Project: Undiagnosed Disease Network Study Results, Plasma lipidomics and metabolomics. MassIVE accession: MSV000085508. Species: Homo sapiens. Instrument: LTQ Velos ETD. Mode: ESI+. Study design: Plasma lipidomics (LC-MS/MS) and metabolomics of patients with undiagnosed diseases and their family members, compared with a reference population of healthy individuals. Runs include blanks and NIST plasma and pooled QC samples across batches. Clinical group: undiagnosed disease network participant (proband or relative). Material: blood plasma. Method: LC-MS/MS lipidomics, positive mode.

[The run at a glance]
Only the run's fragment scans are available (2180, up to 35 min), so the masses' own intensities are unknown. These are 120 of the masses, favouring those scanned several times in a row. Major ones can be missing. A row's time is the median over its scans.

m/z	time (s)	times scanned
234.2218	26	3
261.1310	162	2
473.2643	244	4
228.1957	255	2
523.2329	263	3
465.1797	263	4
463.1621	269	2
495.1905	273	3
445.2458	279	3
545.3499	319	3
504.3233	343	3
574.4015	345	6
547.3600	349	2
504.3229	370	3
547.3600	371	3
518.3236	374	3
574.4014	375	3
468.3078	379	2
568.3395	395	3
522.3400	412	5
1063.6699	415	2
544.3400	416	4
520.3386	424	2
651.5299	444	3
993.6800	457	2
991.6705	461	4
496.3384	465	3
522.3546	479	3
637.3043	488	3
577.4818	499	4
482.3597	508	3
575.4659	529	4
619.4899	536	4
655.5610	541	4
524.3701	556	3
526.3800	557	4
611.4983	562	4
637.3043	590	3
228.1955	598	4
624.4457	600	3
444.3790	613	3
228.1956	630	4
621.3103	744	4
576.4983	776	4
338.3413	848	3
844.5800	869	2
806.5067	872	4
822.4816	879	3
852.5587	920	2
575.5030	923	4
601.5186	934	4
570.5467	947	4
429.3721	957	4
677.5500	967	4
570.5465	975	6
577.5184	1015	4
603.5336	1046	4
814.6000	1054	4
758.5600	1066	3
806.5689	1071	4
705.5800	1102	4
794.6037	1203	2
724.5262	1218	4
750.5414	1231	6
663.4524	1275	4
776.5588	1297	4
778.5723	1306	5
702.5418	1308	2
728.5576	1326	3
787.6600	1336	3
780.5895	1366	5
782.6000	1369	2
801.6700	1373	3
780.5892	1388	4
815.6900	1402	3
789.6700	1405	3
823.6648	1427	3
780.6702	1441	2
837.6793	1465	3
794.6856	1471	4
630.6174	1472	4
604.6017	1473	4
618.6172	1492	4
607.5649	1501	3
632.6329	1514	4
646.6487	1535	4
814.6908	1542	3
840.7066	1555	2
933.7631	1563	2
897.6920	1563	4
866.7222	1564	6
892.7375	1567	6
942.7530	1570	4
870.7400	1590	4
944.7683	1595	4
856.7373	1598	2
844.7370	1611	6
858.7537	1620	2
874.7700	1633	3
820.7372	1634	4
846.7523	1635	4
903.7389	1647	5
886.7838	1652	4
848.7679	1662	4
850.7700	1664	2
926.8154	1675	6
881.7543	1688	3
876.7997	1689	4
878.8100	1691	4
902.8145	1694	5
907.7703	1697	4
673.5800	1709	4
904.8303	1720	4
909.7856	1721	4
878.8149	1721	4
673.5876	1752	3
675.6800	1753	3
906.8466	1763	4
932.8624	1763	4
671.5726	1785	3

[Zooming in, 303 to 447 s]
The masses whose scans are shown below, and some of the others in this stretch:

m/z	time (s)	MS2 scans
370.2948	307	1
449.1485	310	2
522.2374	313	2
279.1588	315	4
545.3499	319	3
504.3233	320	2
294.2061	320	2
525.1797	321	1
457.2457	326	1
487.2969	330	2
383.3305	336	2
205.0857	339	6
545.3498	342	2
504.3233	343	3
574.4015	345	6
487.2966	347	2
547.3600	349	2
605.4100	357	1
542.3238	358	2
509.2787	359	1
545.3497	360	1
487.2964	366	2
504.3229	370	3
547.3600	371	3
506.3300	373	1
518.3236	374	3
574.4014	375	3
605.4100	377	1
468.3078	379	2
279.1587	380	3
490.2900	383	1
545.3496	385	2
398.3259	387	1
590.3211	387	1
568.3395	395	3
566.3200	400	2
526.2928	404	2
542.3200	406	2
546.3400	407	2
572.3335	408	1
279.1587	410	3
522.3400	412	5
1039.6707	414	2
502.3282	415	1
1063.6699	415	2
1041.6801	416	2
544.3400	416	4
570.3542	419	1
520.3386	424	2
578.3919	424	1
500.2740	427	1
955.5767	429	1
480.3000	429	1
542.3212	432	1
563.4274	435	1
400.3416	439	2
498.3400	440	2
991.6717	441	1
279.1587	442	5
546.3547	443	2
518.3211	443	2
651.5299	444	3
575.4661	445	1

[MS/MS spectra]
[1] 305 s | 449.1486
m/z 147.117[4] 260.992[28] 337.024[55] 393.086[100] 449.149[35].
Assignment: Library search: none. Candidate ion formulas, none certain: C19H31O8P2+ 0.29; C24H27NaO5P+ 0.08. Mass differences fit C4H8 to 393.086.

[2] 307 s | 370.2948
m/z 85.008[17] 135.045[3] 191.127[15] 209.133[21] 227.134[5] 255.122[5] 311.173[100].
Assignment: Tentative composition C21H40NO4+. This scan alone may not settle the call. Much of the strong signal is not assigned to this ion.

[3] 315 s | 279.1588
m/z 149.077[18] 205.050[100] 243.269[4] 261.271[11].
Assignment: The ion is C16H23O4+. This scan alone may not settle the call. Much of the strong signal is not assigned to this ion.

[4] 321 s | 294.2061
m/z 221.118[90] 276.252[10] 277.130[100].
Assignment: The ion is C17H28NO3+. This scan alone may not settle the call. Much of the strong signal is not assigned to this ion.

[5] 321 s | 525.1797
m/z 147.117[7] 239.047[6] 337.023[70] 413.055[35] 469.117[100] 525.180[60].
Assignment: Tentative composition C25H35O8P2+. Estimated probability 0.67.
Fragment ions:
- m/z 147.117 C11H15+
- m/z 239.047 C11H12O4P+
- m/z 337.023 C11H15O8P2+
- m/z 413.055 C17H19O8P2+
- m/z 469.117 C21H27O8P2+
- m/z 525.180 precursor
Chance of each structure for C25H34O8P2 [M+H]+:
- CC(C)(C)c1ccc(OP2(=O)OCC3(COP(=O)(Oc4ccccc4)OC3)CO2)c(C(C)(C)C)c1 (in silico) 13%
- none of these 87%

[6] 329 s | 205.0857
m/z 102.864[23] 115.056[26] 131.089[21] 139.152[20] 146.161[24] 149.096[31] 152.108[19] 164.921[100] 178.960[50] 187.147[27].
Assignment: Tentative composition C12H13O3+. This scan alone may not settle the call.

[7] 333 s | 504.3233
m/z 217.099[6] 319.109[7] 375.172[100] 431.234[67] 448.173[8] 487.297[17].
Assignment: Tentative composition C29H47NO4P+. Estimated probability 0.59.
Fragment ions:
- m/z 217.099 C10H18O3P+
- m/z 319.109 C17H20O4P+
- m/z 375.172 C21H28O4P+
- m/z 431.234 C25H36O4P+
- m/z 487.297 C29H44O4P+
Chance of each structure for C29H43O4P [M+NH4]+:
- CC(C)(C)c1cc2c(c(C(C)(C)C)c1)OP(=O)(O)Oc1c(cc(C(C)(C)C)cc1C(C)(C)C)C2 47%
- none of these 53%

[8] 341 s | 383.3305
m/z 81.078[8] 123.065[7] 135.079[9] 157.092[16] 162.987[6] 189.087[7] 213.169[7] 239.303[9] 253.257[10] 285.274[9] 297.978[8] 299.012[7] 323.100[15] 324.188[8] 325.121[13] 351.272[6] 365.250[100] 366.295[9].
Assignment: Tentative composition C27H43O+. This scan alone may not settle the call. Much of the strong signal is not assigned to this ion.

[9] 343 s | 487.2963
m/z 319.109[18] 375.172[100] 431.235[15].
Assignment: Tentatively CC(C)(C)c1cc2c(c(C(C)(C)C)c1)OP(=O)(O)Oc1c(cc(C(C)(C)C)cc1C(C)(C)C)C2 (C29H43O4P, [M+H]+). Estimated probability 0.53. Likely class: Organic phosphoric acids and derivatives.
Fragment ions:
- m/z 319.109 C17H20O4P+
- m/z 375.172 C21H28O4P+
- m/z 431.235 C25H36O4P+
Chance of each structure for C29H43O4P [M+H]+:
- CC(C)(C)c1cc2c(c(C(C)(C)C)c1)OP(=O)(O)Oc1c(cc(C(C)(C)C)cc1C(C)(C)C)C2 53%
- CC(C)(C)c1ccc2c(C(C)(C)C)c1Cc1c(C(C)(C)C)ccc(c1C(C)(C)C)OP(=O)(O)O2 4%
- COP1(=O)Oc2c(cc(C(C)(C)C)cc2C(C)(C)C)-c2cc(C(C)(C)C)cc(C(C)(C)C)c2O1 4%
- CC(C)(C)c1cc2c(c(C(C)(C)C)c1)Cc1c(cc(C(C)(C)C)cc1C(C)(C)C)OP(=O)(O)O2 4%
- none of these 35%

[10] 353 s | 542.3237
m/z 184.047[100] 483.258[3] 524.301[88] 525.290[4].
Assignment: Tentative composition C28H49NO7P+. This scan alone may not settle the call.

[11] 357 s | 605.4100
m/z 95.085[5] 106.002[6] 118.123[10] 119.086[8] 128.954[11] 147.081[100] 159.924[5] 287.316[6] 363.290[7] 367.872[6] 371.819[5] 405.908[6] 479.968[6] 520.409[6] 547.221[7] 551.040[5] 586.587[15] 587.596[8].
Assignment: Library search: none. No confident formula. Small ions: 119.086 C9H11+, 118.123 C6H16NO+, 95.085 C7H11+.

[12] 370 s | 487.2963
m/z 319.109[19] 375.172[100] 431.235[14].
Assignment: Tentatively CC(C)(C)c1cc2c(c(C(C)(C)C)c1)OP(=O)(O)Oc1c(cc(C(C)(C)C)cc1C(C)(C)C)C2 (C29H43O4P, [M+H]+). Estimated probability 0.54. Likely class: Organic phosphoric acids and derivatives.
Fragment ions:
- m/z 319.109 C17H20O4P+
- m/z 375.172 C21H28O4P+
- m/z 431.235 C25H36O4P+
Chance of each structure for C29H43O4P [M+H]+:
- CC(C)(C)c1cc2c(c(C(C)(C)C)c1)OP(=O)(O)Oc1c(cc(C(C)(C)C)cc1C(C)(C)C)C2 54%
- CC(C)(C)c1ccc2c(C(C)(C)C)c1Cc1c(C(C)(C)C)ccc(c1C(C)(C)C)OP(=O)(O)O2 4%
- COP1(=O)Oc2c(cc(C(C)(C)C)cc2C(C)(C)C)-c2cc(C(C)(C)C)cc(C(C)(C)C)c2O1 4%
- CC(C)(C)c1cc2c(c(C(C)(C)C)c1)Cc1c(cc(C(C)(C)C)cc1C(C)(C)C)OP(=O)(O)O2 4%
- none of these 34%

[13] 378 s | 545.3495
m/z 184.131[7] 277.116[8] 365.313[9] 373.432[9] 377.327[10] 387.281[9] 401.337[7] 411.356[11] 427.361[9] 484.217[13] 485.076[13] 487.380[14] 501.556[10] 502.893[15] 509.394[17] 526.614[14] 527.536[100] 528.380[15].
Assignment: Tentative composition C31H50N2O4P+. This ion alone may not settle the call. Much of the strong signal is not assigned to this ion.

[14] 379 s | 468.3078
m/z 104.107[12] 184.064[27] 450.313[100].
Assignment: Tentative composition C22H47NO7P+. Much of the strong signal is not assigned to this ion.

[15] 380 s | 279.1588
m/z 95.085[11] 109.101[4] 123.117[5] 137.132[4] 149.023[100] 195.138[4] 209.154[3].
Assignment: Tentatively Dibutyl phthalate, CCCCOC(=O)c1ccccc1C(=O)OCCCC or a related isomer (C16H22O4, [M+H]+). Estimated probability 0.51. Likely class: Benzene and substituted derivatives.
Fragment ions:
- m/z 95.085 C7H11+
- m/z 109.101 C8H13+
- m/z 123.117 C9H15+
- m/z 149.023 C8H5O3+
- m/z 195.138 C12H19O2+

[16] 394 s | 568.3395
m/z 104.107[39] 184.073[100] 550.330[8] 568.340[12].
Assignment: Likely the lipid LPC 22:6 (C30H50NO7P, [M+H]+). Estimated probability 0.84.
Fragment ions:
- m/z 104.107 C5H14NO+
- m/z 184.073 C5H15NO4P+
- m/z 550.330 C30H49NO6P+
- m/z 568.340 precursor

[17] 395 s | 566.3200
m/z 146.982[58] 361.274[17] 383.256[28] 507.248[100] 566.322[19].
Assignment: Likely the lipid LPC 20:4 (C28H50NO7P, [M+Na]+). Estimated probability 0.89.
Fragment ions:
- m/z 146.982 C2H5NaO4P+
- m/z 361.274 C23H37O3+
- m/z 507.248 C25H41NaO7P+
- m/z 566.322 precursor

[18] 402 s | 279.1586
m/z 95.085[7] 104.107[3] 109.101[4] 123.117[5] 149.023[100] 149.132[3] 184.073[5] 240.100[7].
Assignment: Tentatively Dibutyl phthalate, CCCCOC(=O)c1ccccc1C(=O)OCCCC or a related isomer (C16H22O4, [M+H]+). Estimated probability 0.51. Likely class: Benzene and substituted derivatives.
Fragment ions:
- m/z 95.085 C7H11+
- m/z 123.117 C9H15+
- m/z 149.023 C8H5O3+

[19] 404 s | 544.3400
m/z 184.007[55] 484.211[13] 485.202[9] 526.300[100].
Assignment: Tentative composition C28H51NO7P+. This scan alone may not settle the call. Much of the strong signal is not assigned to this ion.

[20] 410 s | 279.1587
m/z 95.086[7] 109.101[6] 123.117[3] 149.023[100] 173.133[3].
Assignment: Tentatively Dibutyl phthalate, CCCCOC(=O)c1ccccc1C(=O)OCCCC or a related isomer (C16H22O4, [M+H]+). Estimated probability 0.51. Likely class: Benzene and substituted derivatives.
Fragment ions:
- m/z 95.086 C7H11+
- m/z 109.101 C8H13+
- m/z 149.023 C8H5O3+

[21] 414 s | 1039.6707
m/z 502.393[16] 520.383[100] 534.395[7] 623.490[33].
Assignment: Tentative composition C52H101N2O14P2+. This scan alone may not settle the call. Much of the strong signal is not assigned to this ion.

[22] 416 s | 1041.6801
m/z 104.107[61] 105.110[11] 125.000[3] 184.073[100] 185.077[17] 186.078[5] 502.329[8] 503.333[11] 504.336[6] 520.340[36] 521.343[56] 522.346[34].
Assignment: Tentative composition C52H101N2O14P2+. What was isolated is the M+2 isotope of that ion. Estimated probability 0.56.

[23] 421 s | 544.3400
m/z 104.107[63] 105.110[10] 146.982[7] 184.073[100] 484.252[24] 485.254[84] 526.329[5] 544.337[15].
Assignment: Likely the lipid LPC 20:4 (C28H50NO7P, [M+H]+). Estimated probability 0.75.
Fragment ions:
- m/z 104.107 C5H14NO+
- m/z 184.073 C5H15NO4P+
- m/z 526.329 C28H49NO6P+
- m/z 544.337 precursor

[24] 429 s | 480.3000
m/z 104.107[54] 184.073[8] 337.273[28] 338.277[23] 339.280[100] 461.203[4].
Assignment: Tentative composition C23H45NO7P+. What was isolated is the M+2 isotope of that ion.

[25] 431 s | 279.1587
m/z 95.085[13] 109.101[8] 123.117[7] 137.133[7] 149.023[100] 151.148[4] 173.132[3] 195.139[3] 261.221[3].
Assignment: Tentatively Dibutyl phthalate, CCCCOC(=O)c1ccccc1C(=O)OCCCC or a related isomer (C16H22O4, [M+H]+). Estimated probability 0.51. Likely class: Benzene and substituted derivatives.
Fragment ions:
- m/z 95.085 C7H11+
- m/z 109.101 C8H13+
- m/z 123.117 C9H15+
- m/z 137.133 C10H17+
- m/z 149.023 C8H5O3+

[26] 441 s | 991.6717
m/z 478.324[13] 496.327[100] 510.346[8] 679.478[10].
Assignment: Tentative composition C48H101N2O14P2+. This scan alone may not settle the call. Estimated probability 0.87.
Fragment ions:
- m/z 496.327 C27H46NO7+
- m/z 510.346 C25H54NO5P2+
- m/z 679.478 C31H73N2O9P2+

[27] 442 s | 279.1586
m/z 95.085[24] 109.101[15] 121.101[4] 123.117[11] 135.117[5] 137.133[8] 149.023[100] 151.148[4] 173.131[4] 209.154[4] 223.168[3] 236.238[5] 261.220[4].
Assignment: C16H23O4+; most likely C16H22O4 as [M+H]+. No structure assigned. Estimated probability 0.94. Likely class: Benzene and substituted derivatives.
Fragment ions:
- m/z 95.085 C7H11+
- m/z 109.101 C8H13+
- m/z 121.101 C9H13+
- m/z 123.117 C9H15+
- m/z 135.117 C10H15+
- m/z 137.133 C10H17+
- m/z 149.023 C8H5O3+
- m/z 151.148 C11H19+

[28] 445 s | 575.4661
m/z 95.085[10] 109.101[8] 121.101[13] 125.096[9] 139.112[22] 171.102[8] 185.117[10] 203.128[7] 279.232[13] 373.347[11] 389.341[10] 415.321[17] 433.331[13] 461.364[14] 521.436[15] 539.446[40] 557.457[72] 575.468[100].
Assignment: Tentative composition C36H63O5+. Estimated probability 0.68.
Fragment ions:
- m/z 95.085 C7H11+
- m/z 109.101 C8H13+
- m/z 121.101 C9H13+
- m/z 125.096 C8H13O+
- m/z 139.112 C9H15O+
- m/z 171.102 C9H15O3+
- m/z 185.117 C10H17O3+
- m/z 203.128 C10H19O4+
- m/z 279.232 C18H31O2+
- m/z 373.347 C26H45O+
- m/z 389.341 C26H45O2+
- m/z 415.321 C27H43O3+
- m/z 433.331 C27H45O4+
- m/z 461.364 C29H49O4+
- m/z 521.436 C36H57O2+
- m/z 539.446 C36H59O3+
- m/z 557.457 C36H61O4+
- m/z 575.468 precursor

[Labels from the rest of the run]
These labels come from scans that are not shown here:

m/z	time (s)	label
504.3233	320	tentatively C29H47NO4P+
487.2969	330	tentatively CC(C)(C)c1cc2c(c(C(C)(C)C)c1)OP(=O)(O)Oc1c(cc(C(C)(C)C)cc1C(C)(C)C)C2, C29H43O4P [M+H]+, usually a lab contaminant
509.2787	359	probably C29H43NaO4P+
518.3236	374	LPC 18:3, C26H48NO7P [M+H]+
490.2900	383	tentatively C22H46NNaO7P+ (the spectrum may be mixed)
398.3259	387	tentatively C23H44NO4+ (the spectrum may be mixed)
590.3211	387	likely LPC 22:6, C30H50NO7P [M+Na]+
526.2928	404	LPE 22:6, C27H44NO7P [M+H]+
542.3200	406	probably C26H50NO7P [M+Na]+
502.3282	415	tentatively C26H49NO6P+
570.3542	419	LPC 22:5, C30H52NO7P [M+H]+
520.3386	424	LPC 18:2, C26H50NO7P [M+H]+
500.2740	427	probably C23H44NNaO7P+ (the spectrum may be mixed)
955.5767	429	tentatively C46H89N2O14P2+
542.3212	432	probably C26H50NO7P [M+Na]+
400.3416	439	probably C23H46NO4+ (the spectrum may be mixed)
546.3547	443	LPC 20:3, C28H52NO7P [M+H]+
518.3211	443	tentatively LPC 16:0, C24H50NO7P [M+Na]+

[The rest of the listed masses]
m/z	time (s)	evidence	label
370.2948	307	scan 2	tentatively C21H40NO4+ (the spectrum may be mixed)
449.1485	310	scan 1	unknown
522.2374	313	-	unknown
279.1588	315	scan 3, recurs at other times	probably C16H23O4+ (the spectrum may be mixed) (perhaps background, or a peak's tail)
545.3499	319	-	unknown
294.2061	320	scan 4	probably C17H28NO3+ (the spectrum may be mixed)
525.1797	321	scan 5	tentatively C25H35O8P2+
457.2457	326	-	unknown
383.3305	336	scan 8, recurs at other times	tentatively C27H43O+ (the spectrum may be mixed) (perhaps background, or a peak's tail)
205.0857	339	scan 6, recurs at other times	tentatively C12H13O3+ (perhaps background, or a peak's tail)
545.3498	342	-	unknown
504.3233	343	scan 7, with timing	probably [M+NH4]+ of the molecule that gives 487.2966 (C29H43O4P), usually a lab contaminant
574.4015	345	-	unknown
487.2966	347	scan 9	tentatively CC(C)(C)c1cc2c(c(C(C)(C)C)c1)OP(=O)(O)Oc1c(cc(C(C)(C)C)cc1C(C)(C)C)C2, C29H43O4P [M+H]+, usually a lab contaminant
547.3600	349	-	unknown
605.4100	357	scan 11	unknown
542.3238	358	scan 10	tentatively C28H49NO7P+
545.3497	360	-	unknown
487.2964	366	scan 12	tentatively CC(C)(C)c1cc2c(c(C(C)(C)C)c1)OP(=O)(O)Oc1c(cc(C(C)(C)C)cc1C(C)(C)C)C2, C29H43O4P [M+H]+, usually a lab contaminant
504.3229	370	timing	probably [M+NH4]+ of the molecule that gives 487.2964 (C29H43O4P), usually a lab contaminant
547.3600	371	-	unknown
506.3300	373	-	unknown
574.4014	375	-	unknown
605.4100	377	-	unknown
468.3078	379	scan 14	tentatively C22H47NO7P+ (the spectrum may be mixed)
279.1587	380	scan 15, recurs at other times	tentatively Dibutyl phthalate or an isomer, C16H22O4 [M+H]+, usually a lab contaminant (perhaps background, or a peak's tail)
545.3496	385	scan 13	tentatively C31H50N2O4P+ (the spectrum may be mixed)
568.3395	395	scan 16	likely LPC 22:6, C30H50NO7P [M+H]+
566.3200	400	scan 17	likely LPC 20:4, C28H50NO7P [M+Na]+
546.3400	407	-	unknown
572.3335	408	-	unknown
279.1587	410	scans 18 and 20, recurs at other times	tentatively Dibutyl phthalate or an isomer, C16H22O4 [M+H]+, usually a lab contaminant (perhaps background, or a peak's tail)
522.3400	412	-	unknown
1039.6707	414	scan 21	tentatively C52H101N2O14P2+ (the spectrum may be mixed)
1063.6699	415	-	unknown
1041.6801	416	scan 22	perhaps an isotope peak of C52H101N2O14P2+
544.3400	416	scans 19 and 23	likely LPC 20:4, C28H50NO7P [M+H]+
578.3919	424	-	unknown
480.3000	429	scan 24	perhaps an isotope peak of C23H45NO7P+
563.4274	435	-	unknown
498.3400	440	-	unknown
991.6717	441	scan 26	tentatively C48H101N2O14P2+
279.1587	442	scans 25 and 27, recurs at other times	tentatively Dibutyl phthalate or an isomer, C16H22O4 [M+H]+, usually a lab contaminant (perhaps background, or a peak's tail)
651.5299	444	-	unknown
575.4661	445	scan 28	tentatively C36H63O5+

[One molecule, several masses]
- At 347 s, 2 masses probably come from one molecule, tentatively CC(C)(C)c1cc2c(c(C(C)(C)C)c1)OP(=O)(O)Oc1c(cc(C(C)(C)C)cc1C(C)(C)C)C2 (C29H43O4P), usually a lab contaminant: 487.2966 [M+H]+ and 504.3233 [M+NH4]+.
- At 366 s, 2 masses probably come from one molecule, tentatively CC(C)(C)c1cc2c(c(C(C)(C)C)c1)OP(=O)(O)Oc1c(cc(C(C)(C)C)cc1C(C)(C)C)C2 (C29H43O4P), usually a lab contaminant: 487.2964 [M+H]+ and 504.3229 [M+NH4]+.